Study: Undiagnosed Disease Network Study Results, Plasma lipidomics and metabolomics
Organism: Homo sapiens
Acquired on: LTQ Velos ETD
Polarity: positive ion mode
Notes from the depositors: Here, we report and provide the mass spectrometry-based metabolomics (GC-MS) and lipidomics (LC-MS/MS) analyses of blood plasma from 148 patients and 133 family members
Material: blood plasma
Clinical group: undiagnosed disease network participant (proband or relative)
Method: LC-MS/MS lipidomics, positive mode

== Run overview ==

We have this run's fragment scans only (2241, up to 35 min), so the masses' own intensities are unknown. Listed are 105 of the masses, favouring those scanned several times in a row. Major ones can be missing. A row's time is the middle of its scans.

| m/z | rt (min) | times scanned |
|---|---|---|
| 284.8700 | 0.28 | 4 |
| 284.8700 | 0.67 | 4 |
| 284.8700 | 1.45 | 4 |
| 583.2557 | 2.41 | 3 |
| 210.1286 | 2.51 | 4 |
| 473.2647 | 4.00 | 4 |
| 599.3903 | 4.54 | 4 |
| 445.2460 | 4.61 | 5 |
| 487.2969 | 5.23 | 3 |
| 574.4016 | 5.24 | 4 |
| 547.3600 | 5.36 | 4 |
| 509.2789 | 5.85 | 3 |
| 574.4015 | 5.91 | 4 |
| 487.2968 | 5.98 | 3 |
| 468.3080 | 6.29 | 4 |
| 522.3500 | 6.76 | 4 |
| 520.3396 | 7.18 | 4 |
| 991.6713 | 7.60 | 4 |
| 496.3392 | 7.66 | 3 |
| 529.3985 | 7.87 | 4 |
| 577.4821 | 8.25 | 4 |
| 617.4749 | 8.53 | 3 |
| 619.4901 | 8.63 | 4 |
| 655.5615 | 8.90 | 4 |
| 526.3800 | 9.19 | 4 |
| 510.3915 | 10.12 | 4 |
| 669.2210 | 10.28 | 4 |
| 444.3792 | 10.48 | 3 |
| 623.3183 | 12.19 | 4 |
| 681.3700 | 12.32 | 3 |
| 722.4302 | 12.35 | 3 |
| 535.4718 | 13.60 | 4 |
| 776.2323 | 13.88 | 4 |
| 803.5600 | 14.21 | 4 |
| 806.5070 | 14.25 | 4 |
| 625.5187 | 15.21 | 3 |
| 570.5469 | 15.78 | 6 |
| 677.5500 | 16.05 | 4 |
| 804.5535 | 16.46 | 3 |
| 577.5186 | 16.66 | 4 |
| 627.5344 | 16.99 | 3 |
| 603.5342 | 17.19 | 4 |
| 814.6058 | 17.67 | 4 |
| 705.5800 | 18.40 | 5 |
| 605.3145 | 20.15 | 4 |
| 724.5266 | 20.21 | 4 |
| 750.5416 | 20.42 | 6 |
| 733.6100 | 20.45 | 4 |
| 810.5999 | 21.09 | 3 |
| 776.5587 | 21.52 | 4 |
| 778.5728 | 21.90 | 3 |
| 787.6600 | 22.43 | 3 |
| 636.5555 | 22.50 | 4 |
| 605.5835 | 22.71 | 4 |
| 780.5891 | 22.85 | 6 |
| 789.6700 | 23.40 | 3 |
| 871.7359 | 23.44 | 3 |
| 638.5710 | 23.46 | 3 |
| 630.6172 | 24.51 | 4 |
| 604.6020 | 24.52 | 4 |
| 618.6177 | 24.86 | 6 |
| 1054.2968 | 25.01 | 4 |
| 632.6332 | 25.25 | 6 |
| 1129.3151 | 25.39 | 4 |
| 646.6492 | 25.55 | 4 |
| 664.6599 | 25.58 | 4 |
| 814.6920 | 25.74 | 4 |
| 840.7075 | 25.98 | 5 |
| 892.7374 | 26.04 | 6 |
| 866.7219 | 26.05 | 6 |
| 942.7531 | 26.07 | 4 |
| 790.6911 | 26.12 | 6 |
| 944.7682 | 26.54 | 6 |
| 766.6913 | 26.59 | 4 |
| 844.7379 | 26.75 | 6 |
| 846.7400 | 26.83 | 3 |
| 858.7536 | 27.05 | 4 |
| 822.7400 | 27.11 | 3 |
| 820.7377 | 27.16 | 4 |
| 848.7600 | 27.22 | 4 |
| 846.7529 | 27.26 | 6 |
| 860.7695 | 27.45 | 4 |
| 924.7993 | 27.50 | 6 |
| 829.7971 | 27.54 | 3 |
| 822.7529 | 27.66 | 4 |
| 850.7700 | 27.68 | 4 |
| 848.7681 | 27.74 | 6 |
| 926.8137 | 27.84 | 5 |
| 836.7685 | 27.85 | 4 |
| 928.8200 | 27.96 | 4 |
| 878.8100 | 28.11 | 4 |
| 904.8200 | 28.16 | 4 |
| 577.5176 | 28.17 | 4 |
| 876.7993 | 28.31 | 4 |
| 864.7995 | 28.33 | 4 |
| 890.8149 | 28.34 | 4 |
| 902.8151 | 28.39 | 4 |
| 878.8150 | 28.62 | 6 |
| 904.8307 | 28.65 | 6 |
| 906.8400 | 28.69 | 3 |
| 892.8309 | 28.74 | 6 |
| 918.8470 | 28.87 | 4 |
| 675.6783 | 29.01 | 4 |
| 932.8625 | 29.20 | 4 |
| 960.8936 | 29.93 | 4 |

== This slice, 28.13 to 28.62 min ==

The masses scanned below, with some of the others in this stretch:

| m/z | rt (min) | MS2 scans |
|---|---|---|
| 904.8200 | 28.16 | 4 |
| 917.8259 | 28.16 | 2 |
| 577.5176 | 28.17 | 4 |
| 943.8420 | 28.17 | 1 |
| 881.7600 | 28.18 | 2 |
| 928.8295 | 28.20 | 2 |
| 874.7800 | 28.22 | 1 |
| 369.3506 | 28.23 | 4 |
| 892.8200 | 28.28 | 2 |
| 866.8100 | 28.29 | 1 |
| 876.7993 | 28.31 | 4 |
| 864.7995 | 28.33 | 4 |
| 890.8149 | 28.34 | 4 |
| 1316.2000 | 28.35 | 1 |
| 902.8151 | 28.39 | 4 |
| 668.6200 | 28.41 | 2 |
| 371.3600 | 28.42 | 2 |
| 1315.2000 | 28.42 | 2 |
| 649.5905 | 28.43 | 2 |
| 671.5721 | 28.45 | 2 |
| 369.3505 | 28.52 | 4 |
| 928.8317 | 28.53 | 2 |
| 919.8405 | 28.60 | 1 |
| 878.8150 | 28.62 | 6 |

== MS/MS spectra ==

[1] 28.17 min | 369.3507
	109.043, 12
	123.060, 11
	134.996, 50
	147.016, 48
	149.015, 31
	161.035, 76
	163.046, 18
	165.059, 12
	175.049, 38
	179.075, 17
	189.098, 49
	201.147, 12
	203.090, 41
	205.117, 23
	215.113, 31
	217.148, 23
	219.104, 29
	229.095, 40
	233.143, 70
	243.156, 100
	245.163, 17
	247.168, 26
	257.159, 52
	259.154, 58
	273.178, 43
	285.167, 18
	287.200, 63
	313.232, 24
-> The ion is C27H45+. A better scan would help confirm this. Much of the strong signal is not assigned to this ion.

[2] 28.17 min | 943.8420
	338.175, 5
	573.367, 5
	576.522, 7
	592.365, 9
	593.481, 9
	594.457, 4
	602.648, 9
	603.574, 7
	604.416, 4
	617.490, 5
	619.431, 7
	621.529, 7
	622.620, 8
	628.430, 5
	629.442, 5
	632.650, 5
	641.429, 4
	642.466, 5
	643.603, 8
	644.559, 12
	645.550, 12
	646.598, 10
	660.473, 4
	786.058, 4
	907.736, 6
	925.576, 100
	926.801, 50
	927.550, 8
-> Best ion formula, uncertain: C59H111N2O6+. Another ion of the same compound would help confirm this.

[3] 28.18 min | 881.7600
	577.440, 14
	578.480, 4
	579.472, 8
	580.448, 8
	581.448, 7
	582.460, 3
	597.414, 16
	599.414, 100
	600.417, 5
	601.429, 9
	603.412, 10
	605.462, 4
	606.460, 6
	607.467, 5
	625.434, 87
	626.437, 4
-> Best ion formula, uncertain: C57H101O6+. A better scan would help confirm this. Much of the strong signal is not assigned to this ion.

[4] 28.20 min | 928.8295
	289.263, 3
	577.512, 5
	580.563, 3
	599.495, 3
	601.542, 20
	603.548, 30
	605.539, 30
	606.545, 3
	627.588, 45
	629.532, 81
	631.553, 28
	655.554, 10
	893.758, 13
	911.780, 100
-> Best ion formula, uncertain: C59H110NO6+. A better scan would help confirm this.

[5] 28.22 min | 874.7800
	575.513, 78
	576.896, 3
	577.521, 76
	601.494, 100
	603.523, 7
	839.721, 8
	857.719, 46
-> The ion is C55H104NO6+. Estimated probability 1.00. Class: Glycerolipids.
Assigned peaks: 577.521 = C37H69O4+

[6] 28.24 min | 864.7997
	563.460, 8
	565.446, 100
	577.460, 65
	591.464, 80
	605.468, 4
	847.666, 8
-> Best ion formula, uncertain: C54H106NO6+. A better scan would help confirm this. Much of the strong signal is not assigned to this ion.

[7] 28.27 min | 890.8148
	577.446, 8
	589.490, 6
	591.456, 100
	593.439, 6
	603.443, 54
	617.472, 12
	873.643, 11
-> Best ion formula, uncertain: C56H108NO6+. A better scan would help confirm this. Much of the strong signal is not assigned to this ion.

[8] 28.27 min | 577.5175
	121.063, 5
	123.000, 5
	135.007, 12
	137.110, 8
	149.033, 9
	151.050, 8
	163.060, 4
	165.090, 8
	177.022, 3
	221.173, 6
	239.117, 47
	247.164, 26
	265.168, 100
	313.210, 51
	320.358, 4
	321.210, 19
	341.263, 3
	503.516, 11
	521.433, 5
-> The ion is C37H69O4+. A better scan would help confirm this. Much of the strong signal is not assigned to this ion.

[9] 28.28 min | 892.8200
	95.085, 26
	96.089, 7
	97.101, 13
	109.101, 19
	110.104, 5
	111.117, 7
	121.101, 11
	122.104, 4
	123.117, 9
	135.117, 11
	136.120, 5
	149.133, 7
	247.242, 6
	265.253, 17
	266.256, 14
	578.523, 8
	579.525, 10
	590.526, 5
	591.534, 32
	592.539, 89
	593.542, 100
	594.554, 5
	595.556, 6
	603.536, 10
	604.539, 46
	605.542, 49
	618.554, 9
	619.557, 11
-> Best ion formula, uncertain: C56H108NO6+. What was isolated is the M+2 isotope of that ion.

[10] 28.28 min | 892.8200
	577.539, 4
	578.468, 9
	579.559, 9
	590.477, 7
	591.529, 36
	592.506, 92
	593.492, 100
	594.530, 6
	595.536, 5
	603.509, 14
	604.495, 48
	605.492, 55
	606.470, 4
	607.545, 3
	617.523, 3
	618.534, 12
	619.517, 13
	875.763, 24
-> Best ion formula, uncertain: C56H108NO6+. What was isolated is the M+2 isotope of that ion.

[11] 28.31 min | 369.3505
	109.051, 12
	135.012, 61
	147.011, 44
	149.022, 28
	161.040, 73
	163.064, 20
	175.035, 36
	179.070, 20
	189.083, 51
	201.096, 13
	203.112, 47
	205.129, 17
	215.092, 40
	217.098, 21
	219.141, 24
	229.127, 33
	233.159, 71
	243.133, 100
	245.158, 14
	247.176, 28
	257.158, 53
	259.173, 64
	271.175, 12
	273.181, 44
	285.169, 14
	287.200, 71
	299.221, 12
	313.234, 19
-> The ion is C27H45+. A better scan would help confirm this. Much of the strong signal is not assigned to this ion.

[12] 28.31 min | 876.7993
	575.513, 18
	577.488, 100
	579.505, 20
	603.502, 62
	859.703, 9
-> Best ion formula, uncertain: C55H106NO6+.

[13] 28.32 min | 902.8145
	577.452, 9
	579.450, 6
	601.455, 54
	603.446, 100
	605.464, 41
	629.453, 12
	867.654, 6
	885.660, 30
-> Best ion formula, uncertain: C57H108NO6+. Much of the strong signal is not assigned to this ion.

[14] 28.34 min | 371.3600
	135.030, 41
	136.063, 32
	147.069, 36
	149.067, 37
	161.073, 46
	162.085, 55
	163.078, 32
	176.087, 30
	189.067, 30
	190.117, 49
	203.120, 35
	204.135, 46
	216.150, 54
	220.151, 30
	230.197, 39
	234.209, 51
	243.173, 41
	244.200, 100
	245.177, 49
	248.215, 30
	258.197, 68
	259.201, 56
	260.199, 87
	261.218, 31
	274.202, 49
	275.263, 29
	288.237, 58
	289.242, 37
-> Low-mass fragments fit 135.030 C5H3N4O+. No formula scored well. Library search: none.

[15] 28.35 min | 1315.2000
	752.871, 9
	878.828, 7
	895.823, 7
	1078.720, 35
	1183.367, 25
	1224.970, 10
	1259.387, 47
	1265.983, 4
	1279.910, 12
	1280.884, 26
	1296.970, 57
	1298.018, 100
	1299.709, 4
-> The ion is C90H156NO4+. Another ion of the same compound would help confirm this. Much of the strong signal is not assigned to this ion.

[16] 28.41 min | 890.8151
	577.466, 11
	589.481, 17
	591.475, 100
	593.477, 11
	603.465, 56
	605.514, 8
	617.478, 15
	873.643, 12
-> The ion is C56H108NO6+. A better scan would help confirm this. Much of the strong signal is not assigned to this ion.

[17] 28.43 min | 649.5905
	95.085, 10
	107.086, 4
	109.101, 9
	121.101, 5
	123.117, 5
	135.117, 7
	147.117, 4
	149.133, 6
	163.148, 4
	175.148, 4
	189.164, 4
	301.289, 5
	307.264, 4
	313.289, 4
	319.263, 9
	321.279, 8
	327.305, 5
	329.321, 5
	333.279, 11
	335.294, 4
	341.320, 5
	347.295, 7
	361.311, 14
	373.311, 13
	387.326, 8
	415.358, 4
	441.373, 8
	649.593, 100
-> Best ion formula, uncertain: C45H77O2+. Estimated probability 0.77.
Assigned peaks: 649.593 = C45H77O2+ (precursor); 441.373 = C30H49O2+; 415.358 = C28H47O2+; 387.326 = C26H43O2+; 373.311 = C25H41O2+; 361.311 = C24H41O2+; 347.295 = C23H39O2+; 341.320 = C25H41+; 335.294 = C22H39O2+; 333.279 = C22H37O2+; 329.321 = C24H41+; 327.305 = C24H39+; 321.279 = C21H37O2+; 319.263 = C21H35O2+; 313.289 = C23H37+; 307.264 = C20H35O2+; 301.289 = C22H37+; 189.164 = C14H21+; 175.148 = C13H19+; 163.148 = C12H19+; 149.133 = C11H17+; 147.117 = C11H15+; 135.117 = C10H15+; 123.117 = C9H15+; 121.101 = C9H13+; 109.101 = C8H13+; 107.086 = C8H11+; 95.085 = C7H11+

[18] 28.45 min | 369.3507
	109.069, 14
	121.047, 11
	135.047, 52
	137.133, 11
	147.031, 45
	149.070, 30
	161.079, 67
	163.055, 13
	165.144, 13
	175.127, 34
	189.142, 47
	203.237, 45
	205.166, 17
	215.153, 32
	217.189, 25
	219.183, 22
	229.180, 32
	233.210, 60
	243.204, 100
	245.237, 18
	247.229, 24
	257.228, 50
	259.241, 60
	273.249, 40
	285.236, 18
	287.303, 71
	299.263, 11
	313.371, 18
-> The ion is C27H45+. A better scan would help confirm this. Much of the strong signal is not assigned to this ion.

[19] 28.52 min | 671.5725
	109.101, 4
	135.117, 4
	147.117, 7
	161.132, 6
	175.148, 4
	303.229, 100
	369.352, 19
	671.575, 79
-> A weak lead: CE 18:2, C45H76O2, [M+Na]+. Estimated probability 0.58.
Assigned peaks: 671.575 = C45H76NaO2+ (precursor); 369.352 = C27H45+; 303.229 = C18H32NaO2+; 161.132 = C12H17+; 147.117 = C11H15+; 135.117 = C10H15+

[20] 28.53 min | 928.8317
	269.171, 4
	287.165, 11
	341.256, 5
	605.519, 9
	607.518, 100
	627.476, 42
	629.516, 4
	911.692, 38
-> Best ion formula, uncertain: C59H110NO6+. Estimated probability 0.80. Class: Glycerolipids. A better scan would help confirm this.
Assigned peaks: 629.516 = C40H69O5+; 607.518 = C37H69NO5+•; 287.165 = C18H23O3+

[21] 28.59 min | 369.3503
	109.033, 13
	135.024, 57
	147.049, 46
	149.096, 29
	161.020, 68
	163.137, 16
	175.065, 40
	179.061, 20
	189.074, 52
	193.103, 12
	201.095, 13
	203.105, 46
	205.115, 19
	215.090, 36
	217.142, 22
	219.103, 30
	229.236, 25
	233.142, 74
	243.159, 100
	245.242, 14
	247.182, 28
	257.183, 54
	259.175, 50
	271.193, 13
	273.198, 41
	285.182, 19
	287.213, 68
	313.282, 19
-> The ion is C27H45+. A better scan would help confirm this. Much of the strong signal is not assigned to this ion.

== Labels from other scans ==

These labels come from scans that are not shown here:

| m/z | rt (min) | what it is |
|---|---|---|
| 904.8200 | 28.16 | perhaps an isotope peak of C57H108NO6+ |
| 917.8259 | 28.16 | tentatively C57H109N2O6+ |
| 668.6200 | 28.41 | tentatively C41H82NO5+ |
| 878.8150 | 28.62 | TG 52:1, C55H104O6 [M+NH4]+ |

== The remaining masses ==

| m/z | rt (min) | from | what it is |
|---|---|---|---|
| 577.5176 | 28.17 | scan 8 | probably C37H69O4+ (the spectrum may be mixed) |
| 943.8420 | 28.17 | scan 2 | tentatively C59H111N2O6+ |
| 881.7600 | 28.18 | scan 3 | tentatively C57H101O6+ (the spectrum may be mixed) |
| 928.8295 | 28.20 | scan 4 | tentatively C59H110NO6+ |
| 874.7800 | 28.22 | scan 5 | C55H104NO6+ |
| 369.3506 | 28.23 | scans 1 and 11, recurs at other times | probably C27H45+ (the spectrum may be mixed) (perhaps background, or a peak's tail) |
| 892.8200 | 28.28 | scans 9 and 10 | perhaps an isotope peak of C56H108NO6+ |
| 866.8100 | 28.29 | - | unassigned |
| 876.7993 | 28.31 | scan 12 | tentatively C55H106NO6+ |
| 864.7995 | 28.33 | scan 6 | tentatively C54H106NO6+ (the spectrum may be mixed) |
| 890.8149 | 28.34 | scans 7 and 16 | tentatively C56H108NO6+ (the spectrum may be mixed) |
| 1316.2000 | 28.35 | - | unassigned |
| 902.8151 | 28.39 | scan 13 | tentatively C57H108NO6+ (the spectrum may be mixed) |
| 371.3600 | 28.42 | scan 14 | unassigned |
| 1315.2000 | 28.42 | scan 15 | probably C90H156NO4+ (the spectrum may be mixed) |
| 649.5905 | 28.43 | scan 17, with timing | probably [M+H]+ of the molecule that gives 671.5721 (tentatively CE 18:2) |
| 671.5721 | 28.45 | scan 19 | tentatively CE 18:2, C45H76O2 [M+Na]+ |
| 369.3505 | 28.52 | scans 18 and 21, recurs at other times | probably C27H45+ (the spectrum may be mixed) (perhaps background, or a peak's tail) |
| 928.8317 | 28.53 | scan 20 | tentatively C59H110NO6+ |
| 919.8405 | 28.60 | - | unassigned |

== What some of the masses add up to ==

- At 28.45 min, 2 masses probably come from one molecule, tentatively CE 18:2 (C45H76O2): 671.5721 [M+Na]+ and 649.5905 [M+H]+.